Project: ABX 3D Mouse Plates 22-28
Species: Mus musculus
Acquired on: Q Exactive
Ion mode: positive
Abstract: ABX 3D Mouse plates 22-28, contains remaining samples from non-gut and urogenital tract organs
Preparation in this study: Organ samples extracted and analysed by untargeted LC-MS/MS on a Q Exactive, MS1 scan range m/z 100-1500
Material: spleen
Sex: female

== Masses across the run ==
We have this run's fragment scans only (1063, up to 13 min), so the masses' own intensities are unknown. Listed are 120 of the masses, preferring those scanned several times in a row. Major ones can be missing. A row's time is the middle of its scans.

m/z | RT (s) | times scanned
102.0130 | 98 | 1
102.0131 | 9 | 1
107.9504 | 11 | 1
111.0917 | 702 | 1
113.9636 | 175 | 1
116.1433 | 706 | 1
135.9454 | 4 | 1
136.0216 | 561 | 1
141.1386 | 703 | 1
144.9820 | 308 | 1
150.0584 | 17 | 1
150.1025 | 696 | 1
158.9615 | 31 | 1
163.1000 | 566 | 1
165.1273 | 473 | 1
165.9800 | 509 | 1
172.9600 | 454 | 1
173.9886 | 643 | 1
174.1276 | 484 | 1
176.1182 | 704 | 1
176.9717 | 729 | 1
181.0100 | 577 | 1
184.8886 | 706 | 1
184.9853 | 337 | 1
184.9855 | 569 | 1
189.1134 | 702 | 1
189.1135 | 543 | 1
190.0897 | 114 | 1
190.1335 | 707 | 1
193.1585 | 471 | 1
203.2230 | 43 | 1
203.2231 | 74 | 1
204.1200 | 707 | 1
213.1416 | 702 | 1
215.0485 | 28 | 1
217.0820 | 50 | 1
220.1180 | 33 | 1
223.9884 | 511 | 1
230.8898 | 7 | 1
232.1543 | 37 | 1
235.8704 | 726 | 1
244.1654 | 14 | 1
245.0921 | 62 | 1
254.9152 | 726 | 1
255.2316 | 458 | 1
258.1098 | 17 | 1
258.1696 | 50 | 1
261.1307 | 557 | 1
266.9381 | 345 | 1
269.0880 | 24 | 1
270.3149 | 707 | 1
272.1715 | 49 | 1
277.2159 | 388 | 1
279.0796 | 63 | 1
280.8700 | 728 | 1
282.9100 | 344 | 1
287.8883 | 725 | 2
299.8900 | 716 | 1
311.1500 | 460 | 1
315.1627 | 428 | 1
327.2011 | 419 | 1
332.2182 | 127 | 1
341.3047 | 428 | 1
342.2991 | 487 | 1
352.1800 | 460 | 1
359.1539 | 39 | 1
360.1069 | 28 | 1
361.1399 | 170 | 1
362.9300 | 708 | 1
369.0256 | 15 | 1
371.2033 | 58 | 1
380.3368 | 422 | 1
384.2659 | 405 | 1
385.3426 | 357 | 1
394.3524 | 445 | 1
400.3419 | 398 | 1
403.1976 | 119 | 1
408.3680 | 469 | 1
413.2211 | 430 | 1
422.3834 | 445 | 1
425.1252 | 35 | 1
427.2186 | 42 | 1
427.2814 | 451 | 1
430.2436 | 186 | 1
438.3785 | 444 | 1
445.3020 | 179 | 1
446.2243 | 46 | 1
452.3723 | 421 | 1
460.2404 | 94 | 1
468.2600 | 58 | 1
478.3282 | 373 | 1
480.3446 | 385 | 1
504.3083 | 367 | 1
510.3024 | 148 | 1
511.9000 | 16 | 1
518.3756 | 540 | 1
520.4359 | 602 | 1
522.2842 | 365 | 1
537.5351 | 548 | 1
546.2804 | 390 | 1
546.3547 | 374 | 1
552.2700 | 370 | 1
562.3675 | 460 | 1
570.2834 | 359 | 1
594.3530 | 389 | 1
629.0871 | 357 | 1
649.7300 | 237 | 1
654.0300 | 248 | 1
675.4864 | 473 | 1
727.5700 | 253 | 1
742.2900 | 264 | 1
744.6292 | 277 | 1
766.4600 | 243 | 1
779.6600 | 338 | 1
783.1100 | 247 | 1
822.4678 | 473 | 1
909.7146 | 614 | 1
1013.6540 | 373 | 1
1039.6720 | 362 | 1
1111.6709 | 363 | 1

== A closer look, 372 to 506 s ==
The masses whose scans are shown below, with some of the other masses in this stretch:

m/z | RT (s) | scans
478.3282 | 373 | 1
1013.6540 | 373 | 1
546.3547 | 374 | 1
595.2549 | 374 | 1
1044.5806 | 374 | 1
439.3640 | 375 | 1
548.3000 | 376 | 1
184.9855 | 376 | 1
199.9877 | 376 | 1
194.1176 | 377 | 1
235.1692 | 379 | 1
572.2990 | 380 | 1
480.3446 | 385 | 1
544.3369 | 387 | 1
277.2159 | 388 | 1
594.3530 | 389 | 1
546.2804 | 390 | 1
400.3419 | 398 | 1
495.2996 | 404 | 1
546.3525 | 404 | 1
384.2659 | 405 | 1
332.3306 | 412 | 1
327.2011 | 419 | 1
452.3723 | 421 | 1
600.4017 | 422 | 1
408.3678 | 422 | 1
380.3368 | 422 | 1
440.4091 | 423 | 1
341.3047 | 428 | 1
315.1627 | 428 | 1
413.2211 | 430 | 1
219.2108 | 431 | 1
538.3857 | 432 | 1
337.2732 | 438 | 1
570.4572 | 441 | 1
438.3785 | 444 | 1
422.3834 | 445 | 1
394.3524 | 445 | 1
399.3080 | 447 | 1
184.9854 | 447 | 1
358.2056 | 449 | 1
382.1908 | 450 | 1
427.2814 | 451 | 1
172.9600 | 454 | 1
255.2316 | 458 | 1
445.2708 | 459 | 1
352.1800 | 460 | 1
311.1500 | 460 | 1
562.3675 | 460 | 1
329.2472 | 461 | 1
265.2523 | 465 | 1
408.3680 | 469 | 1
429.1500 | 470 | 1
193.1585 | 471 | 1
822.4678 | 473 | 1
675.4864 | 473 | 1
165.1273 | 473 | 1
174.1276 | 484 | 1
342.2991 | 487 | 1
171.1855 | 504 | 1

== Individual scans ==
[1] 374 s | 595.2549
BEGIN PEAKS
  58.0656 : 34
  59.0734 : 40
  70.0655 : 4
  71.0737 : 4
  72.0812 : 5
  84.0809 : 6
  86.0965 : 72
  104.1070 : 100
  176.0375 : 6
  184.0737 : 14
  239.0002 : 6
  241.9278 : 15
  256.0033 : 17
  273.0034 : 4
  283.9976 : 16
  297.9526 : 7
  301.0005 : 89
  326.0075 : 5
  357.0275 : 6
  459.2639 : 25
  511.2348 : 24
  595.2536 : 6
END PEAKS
Low-mass fragments fit 104.1070 C5H14NO+, 86.0965 C5H12N+, 84.0809 C5H10N+, 58.0656 C3H8N+. Commonly read as 104.1070 (choline), though other structures fit. Formula: undetermined. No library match.

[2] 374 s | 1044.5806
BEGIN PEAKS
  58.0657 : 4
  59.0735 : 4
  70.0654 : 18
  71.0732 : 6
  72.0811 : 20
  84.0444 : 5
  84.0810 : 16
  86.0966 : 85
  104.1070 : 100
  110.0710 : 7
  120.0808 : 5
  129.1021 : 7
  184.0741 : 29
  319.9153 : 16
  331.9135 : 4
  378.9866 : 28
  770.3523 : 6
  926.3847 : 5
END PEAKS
Low-mass fragments fit 129.1021 C6H13N2O+, 120.0808 C8H10N+, 110.0710 C5H8N3+, 104.1070 C5H14NO+, 86.0966 C5H12N+, 84.0810 C5H10N+, 72.0811 C4H10N+, 70.0654 C4H8N+. Commonly read as 104.1070 (choline), 84.0810 (lysine or pipecolate immonium), 70.0654 (proline immonium), though other structures fit. Formula: undetermined. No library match.

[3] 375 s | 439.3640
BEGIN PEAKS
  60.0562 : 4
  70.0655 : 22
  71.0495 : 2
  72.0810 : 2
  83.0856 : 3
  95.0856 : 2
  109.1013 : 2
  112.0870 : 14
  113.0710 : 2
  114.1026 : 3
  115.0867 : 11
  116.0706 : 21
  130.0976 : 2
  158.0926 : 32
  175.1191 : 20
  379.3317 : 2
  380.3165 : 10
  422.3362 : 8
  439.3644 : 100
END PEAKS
Tentatively the lipid FA 18:1 amide of arginine (C24H46N4O3, [M+H]+). (p = 0.53).
Annotated peaks: 70.0655 C4H8N+; 71.0495 C4H7O+; 72.0810 C4H10N+; 83.0856 C6H11+; 95.0856 C7H11+; 109.1013 C8H13+; 112.0870 C5H10N3+; 113.0710 C5H9N2O+; 114.1026 C5H12N3+; 115.0867 C5H11N2O+; 116.0706 C5H10NO2+; 130.0976 C5H12N3O+; 158.0926 C6H12N3O2+; 175.1191 C6H15N4O2+; 379.3317 C23H43N2O2+ (CH4N2O lost); 380.3165 C23H42NO3+ (CH5N3 lost); 439.3644 C24H47N4O3+ precursor

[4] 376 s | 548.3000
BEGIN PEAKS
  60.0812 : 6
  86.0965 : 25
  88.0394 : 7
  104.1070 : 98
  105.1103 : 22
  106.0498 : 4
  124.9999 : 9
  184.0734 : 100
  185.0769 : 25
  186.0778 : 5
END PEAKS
Tentatively the lipid LPS 20:3 (C26H46NO9P, [M+H]+). (p = 0.51).
Annotated peaks: 60.0812 C3H10N+; 86.0965 C5H12N+; 88.0394 C3H6NO2+; 104.1070 C5H14NO+; 106.0498 C3H8NO3+; 124.9999 C2H6O4P+; 184.0734 C5H15NO4P+

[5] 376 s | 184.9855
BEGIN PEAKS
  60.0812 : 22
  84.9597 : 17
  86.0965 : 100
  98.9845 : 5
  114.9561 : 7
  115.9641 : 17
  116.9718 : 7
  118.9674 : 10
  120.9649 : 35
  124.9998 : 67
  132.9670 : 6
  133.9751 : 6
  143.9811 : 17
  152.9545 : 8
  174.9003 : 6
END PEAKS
Reads as inorganic or metal-containing ion. (p = 0.80)

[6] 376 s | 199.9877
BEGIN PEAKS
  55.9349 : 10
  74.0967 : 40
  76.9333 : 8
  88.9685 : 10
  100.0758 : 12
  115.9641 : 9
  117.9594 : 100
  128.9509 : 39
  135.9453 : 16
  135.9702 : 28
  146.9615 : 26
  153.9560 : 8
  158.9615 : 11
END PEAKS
Reads as inorganic or metal-containing ion. (p = 0.80)

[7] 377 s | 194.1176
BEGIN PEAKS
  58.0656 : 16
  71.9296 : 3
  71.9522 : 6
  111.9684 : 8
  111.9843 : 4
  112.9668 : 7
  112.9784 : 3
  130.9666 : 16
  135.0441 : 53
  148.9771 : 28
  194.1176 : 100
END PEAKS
Tentatively (4-carboxyphenyl)methyl-trimethylazanium, C[N+](C)(C)Cc1ccc(C(=O)O)cc1 (C11H16NO2, [M]+). (p = 0.52).
Ranked candidates for C11H16NO2 [M]+: (4-carboxyphenyl)methyl-trimethylazanium, C[N+](C)(C)Cc1ccc(C(=O)O)cc1: 0.52; other: 0.48
Annotated peaks: 58.0656 C3H8N+; 135.0441 C8H7O2+ (C3H9N lost); 194.1176 C11H16NO2+ precursor

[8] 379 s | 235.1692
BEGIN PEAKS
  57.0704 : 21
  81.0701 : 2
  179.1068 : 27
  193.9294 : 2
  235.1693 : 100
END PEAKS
Likely 3,5-Ditert-butyl-4-hydroxybenzaldehyde, CC(C)(C)c1cc(C=O)cc(C(C)(C)C)c1O (C15H22O2, [M+H]+). (p = 0.88).
Ranked candidates for C15H22O2 [M+H]+: 3,5-Ditert-butyl-4-hydroxybenzaldehyde, CC(C)(C)c1cc(C=O)cc(C(C)(C)C)c1O: 0.88; 3,5-Di-tert-butylsalicylaldehyde, CC(C)(C)c1cc(C=O)c(O)c(C(C)(C)C)c1: 0.06; other: 0.06
Annotated peaks: 57.0704 C4H9+ from *C(C)(C)C; 81.0701 C6H9+; 179.1068 C11H15O2+ from *c1cc(C=O)cc(C(C)(C)C)c1O; 235.1693 C15H23O2+ precursor

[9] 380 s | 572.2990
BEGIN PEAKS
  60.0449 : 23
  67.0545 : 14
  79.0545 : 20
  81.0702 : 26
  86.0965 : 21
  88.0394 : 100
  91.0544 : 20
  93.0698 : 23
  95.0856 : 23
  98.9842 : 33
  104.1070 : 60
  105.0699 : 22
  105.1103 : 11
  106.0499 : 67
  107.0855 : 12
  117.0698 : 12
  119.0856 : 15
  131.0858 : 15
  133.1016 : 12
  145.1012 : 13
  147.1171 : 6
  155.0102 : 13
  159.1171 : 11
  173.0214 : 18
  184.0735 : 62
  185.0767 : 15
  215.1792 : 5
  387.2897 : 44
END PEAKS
Tentatively the lipid LPS 22:5 (C28H46NO9P, [M+H]+). (p = 0.65).
Annotated peaks: 60.0449 C2H6NO+; 67.0545 C5H7+; 79.0545 C6H7+; 81.0702 C6H9+; 86.0965 C5H12N+; 88.0394 C3H6NO2+; 91.0544 C7H7+; 93.0698 C7H9+; 95.0856 C7H11+; 98.9842 H4O4P+; 104.1070 C5H14NO+; 105.0699 C8H9+; 106.0499 C3H8NO3+; 107.0855 C8H11+; 117.0698 C9H9+; 119.0856 C9H11+; 131.0858 C10H11+; 133.1016 C10H13+; 145.1012 C11H13+; 147.1171 C11H15+; 155.0102 C3H8O5P+; 159.1171 C12H15+; 173.0214 C3H10O6P+; 184.0735 C5H15NO4P+; 215.1792 C16H23+; 387.2897 C25H39O3+

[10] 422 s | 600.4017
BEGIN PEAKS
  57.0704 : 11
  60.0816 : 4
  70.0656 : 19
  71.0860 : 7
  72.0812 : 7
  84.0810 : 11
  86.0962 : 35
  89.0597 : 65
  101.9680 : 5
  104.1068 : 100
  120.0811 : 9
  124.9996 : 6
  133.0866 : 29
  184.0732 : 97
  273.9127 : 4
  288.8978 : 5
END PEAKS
Fragments are those of a lysophosphatidylcholine. Mass fits LPC 24:4, C32H58NO7P, as [M+H]+.
Annotated peaks: 57.0704 C4H9+; 60.0816 C3H10N+; 70.0656 C4H8N+; 71.0860 C5H11+; 72.0812 C4H10N+; 84.0810 C5H10N+; 86.0962 C5H12N+; 104.1068 C5H14NO+; 120.0811 C8H10N+; 124.9996 C2H6O4P+; 184.0732 C5H15NO4P+

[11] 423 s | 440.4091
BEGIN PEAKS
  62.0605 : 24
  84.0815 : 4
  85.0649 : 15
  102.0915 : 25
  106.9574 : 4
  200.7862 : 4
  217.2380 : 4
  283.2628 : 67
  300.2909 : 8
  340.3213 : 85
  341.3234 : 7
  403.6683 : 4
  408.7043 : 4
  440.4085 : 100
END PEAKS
C27H54NO3+; most likely C27H53NO3 as [M+H]+. No structure assigned. (p = 0.97).
Ranked candidates for C27H53NO3 [M+H]+: CCCCCCCCCCCCCCCC(=O)OCCN1C(C)(C)CC(O)CC1(C)C (in silico): 0.20; other: 0.80
Annotated peaks: 62.0605 C2H8NO+; 84.0815 C5H10N+; 85.0649 C5H9O+; 102.0915 C5H12NO+; 283.2628 C18H35O2+; 340.3213 C21H42NO2+; 440.4085 C27H54NO3+ precursor

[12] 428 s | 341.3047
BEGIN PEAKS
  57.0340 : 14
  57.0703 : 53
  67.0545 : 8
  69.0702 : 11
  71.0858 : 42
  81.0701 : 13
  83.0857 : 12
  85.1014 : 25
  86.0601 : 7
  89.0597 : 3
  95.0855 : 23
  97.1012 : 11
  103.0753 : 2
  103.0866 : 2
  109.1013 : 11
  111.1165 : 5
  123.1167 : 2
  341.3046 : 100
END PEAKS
Composition C21H41O3+; not identified further. (p = 1.00).
Annotated peaks: 57.0340 C3H5O+; 57.0703 C4H9+; 67.0545 C5H7+; 69.0702 C5H9+; 71.0858 C5H11+; 81.0701 C6H9+; 83.0857 C6H11+; 85.1014 C6H13+; 95.0855 C7H11+; 97.1012 C7H13+; 103.0753 C5H11O2+; 109.1013 C8H13+; 111.1165 C8H15+; 123.1167 C9H15+; 341.3046 C21H41O3+ precursor

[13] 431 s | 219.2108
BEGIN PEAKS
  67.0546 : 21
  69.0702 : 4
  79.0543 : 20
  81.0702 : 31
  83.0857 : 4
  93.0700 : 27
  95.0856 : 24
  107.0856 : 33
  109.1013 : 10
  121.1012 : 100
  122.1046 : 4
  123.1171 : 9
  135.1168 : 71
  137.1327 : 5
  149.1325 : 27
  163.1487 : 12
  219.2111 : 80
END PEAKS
Composition C16H27+; not identified further. (p = 1.00).
Annotated peaks: 67.0546 C5H7+; 69.0702 C5H9+; 79.0543 C6H7+; 81.0702 C6H9+; 83.0857 C6H11+; 93.0700 C7H9+; 95.0856 C7H11+; 107.0856 C8H11+; 109.1013 C8H13+; 121.1012 C9H13+ (C7H14 lost); 123.1171 C9H15+ (C7H12 lost); 135.1168 C10H15+ (C6H12 lost); 137.1327 C10H17+ (C6H10 lost); 149.1325 C11H17+ (C5H10 lost); 163.1487 C12H19+ (C4H8 lost); 219.2111 C16H27+ precursor

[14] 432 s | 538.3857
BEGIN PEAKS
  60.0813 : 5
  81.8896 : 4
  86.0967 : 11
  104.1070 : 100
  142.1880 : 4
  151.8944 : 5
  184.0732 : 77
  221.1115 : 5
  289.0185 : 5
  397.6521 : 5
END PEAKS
[M+H]+ of LPC 19:0, C27H56NO7P (rule-based lipid annotation). Branching and the place of the chain on the backbone are not determined.
Annotated peaks: 60.0813 C3H10N+; 86.0967 C5H12N+; 104.1070 C5H14NO+; 184.0732 C5H15NO4P+

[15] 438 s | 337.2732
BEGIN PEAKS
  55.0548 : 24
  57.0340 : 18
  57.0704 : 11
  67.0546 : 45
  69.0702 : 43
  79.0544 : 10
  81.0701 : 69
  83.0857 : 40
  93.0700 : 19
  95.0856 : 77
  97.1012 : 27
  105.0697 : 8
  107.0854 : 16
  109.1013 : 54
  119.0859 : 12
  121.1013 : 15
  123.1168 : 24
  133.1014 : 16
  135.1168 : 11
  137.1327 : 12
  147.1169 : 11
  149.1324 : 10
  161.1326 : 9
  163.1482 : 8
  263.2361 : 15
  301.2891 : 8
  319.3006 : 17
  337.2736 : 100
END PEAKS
Composition C21H37O3+; not identified further. (p = 1.00).
Annotated peaks: 55.0548 C4H7+; 57.0340 C3H5O+; 57.0704 C4H9+; 67.0546 C5H7+; 69.0702 C5H9+; 79.0544 C6H7+; 81.0701 C6H9+; 83.0857 C6H11+; 93.0700 C7H9+; 95.0856 C7H11+; 97.1012 C7H13+; 105.0697 C8H9+; 107.0854 C8H11+; 109.1013 C8H13+; 119.0859 C9H11+; 121.1013 C9H13+; 123.1168 C9H15+; 133.1014 C10H13+; 135.1168 C10H15+; 137.1327 C10H17+; 147.1169 C11H15+; 149.1324 C11H17+; 161.1326 C12H17+; 163.1482 C12H19+; 263.2361 C18H31O+ (C3H6O2 lost); 337.2736 C21H37O3+ precursor

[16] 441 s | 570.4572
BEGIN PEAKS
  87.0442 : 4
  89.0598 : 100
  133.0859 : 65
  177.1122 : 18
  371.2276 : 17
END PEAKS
C29H64NO9+; most likely C29H60O9 as [M+NH4]+. No structure assigned. (p = 0.96). Class: Organooxygen compounds.
Ranked candidates for C29H60O9 [M+NH4]+: CCCCCCCCCCCC(C)OCCOCCOCCOCCOCCOCCOCCOCCO: 0.26; CCCCCCCCCCCCCOCCOCCOCCOCCOCCOCCOCCOCCO: 0.14; CCCCCCCCCCC(CC)OCCOCCOCCOCCOCCOCCOCCOCCO (in silico): 0.04; CCCCCCC(CCCCCC)OCCOCCOCCOCCOCCOCCOCCOCCO (in silico): 0.03; other: 0.53
Annotated peaks: 87.0442 C4H7O2+; 89.0598 C4H9O2+; 133.0859 C6H13O3+; 177.1122 C8H17O4+; 371.2276 C16H35O9+

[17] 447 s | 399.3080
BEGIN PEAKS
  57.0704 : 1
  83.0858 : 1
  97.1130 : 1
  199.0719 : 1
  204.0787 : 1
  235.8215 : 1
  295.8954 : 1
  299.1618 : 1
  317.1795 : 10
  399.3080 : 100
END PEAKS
Composition C21H44NaO5+; not identified further. Another ion of the same compound would help confirm this.

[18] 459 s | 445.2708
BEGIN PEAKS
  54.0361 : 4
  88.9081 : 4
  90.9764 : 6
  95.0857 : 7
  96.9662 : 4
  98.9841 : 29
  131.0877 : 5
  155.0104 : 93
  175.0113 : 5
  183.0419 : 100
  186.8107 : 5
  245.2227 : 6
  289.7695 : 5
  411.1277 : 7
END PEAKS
Candidate ion formulas, none certain: C23H42O6P+ 0.60. The first would be C23H41O6P as [M+H]+. Under C23H42O6P+: fragments: 183.0419 C5H12O5P+, 155.0104 C3H8O5P+, 98.9841 H4O4P+, 95.0857 C7H11+. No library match.

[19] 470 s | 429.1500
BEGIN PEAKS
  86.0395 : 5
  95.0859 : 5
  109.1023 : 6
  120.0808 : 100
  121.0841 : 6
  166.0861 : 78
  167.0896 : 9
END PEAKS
Tentative composition C18H25N2O10+. (p = 0.61).
Annotated peaks: 95.0859 C7H11+; 120.0808 C8H10N+; 166.0861 C9H12NO2+

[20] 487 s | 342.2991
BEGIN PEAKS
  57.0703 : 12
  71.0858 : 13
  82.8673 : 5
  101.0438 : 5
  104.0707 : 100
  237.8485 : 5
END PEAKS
C20H40NO3+; most likely C20H39NO3 as [M+H]+. No structure assigned. (p = 0.90). Class: Carboxylic acids and derivatives.
Annotated peaks: 57.0703 C4H9+; 71.0858 C5H11+; 104.0707 C4H10NO2+

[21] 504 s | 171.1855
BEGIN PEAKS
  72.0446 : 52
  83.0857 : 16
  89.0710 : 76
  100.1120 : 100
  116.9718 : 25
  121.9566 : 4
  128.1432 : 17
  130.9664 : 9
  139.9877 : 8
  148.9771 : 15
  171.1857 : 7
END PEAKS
Composition C10H23N2+; not identified further.

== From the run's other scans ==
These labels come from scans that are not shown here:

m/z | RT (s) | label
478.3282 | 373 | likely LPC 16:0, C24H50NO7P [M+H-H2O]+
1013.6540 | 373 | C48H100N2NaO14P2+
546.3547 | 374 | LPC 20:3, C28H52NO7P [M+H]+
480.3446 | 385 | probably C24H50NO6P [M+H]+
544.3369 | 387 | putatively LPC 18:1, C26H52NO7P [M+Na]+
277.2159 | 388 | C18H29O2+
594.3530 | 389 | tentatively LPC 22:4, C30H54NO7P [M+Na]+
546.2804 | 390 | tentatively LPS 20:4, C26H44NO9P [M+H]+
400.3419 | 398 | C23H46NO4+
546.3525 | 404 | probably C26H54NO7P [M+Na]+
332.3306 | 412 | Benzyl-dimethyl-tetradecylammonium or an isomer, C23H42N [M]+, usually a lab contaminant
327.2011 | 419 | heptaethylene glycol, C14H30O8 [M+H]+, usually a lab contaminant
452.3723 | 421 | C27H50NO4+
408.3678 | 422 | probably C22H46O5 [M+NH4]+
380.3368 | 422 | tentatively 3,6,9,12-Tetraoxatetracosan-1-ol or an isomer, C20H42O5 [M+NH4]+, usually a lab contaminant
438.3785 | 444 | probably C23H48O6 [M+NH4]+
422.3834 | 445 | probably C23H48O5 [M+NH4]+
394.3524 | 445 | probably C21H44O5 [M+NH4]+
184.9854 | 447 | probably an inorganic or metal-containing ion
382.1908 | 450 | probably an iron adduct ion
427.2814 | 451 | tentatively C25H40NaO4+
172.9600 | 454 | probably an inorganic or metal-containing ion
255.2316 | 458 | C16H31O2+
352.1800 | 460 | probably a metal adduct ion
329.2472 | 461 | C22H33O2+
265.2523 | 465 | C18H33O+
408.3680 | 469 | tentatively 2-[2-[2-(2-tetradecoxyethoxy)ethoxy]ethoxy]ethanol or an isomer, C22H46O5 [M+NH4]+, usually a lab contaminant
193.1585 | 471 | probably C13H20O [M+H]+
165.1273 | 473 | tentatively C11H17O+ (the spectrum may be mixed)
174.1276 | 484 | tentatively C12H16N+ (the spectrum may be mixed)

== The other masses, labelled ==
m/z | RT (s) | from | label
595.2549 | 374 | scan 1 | unknown
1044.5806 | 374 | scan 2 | unknown
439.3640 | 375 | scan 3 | tentatively FA 18:1 amide of arginine, C24H46N4O3 [M+H]+
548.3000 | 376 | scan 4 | tentatively LPS 20:3, C26H46NO9P [M+H]+
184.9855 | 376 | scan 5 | probably an inorganic or metal-containing ion
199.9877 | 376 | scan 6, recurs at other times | probably an inorganic or metal-containing ion (perhaps background, or a peak's tail)
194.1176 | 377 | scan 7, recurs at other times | tentatively (4-carboxyphenyl)methyl-trimethylazanium, C11H16NO2 [M]+, usually a lab contaminant (perhaps background, or a peak's tail)
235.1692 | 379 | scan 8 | likely 3,5-Ditert-butyl-4-hydroxybenzaldehyde, C15H22O2 [M+H]+, usually a lab contaminant
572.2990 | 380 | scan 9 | tentatively LPS 22:5, C28H46NO9P [M+H]+
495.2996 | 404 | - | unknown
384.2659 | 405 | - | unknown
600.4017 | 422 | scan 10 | LPC 24:4, C32H58NO7P [M+H]+
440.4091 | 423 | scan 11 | probably C27H53NO3 [M+H]+
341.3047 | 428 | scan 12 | C21H41O3+
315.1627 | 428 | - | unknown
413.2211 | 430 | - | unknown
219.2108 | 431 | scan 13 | C16H27+
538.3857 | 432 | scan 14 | LPC 19:0, C27H56NO7P [M+H]+
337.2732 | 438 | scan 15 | C21H37O3+
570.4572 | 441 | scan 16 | probably C29H60O9 [M+NH4]+
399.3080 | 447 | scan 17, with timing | probably [M+Na]+ of the molecule that gives 394.3524 (C21H44O5)
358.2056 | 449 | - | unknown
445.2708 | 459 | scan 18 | unknown
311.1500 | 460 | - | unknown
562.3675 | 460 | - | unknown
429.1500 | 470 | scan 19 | tentatively C18H25N2O10+
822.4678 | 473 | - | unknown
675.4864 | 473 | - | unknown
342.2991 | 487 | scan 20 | probably C20H39NO3 [M+H]+
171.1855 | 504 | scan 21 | probably C10H23N2+

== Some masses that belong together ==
- At 445 s, 2 masses probably come from one molecule, C21H44O5: 394.3524 [M+NH4]+ and 399.3080 [M+Na]+.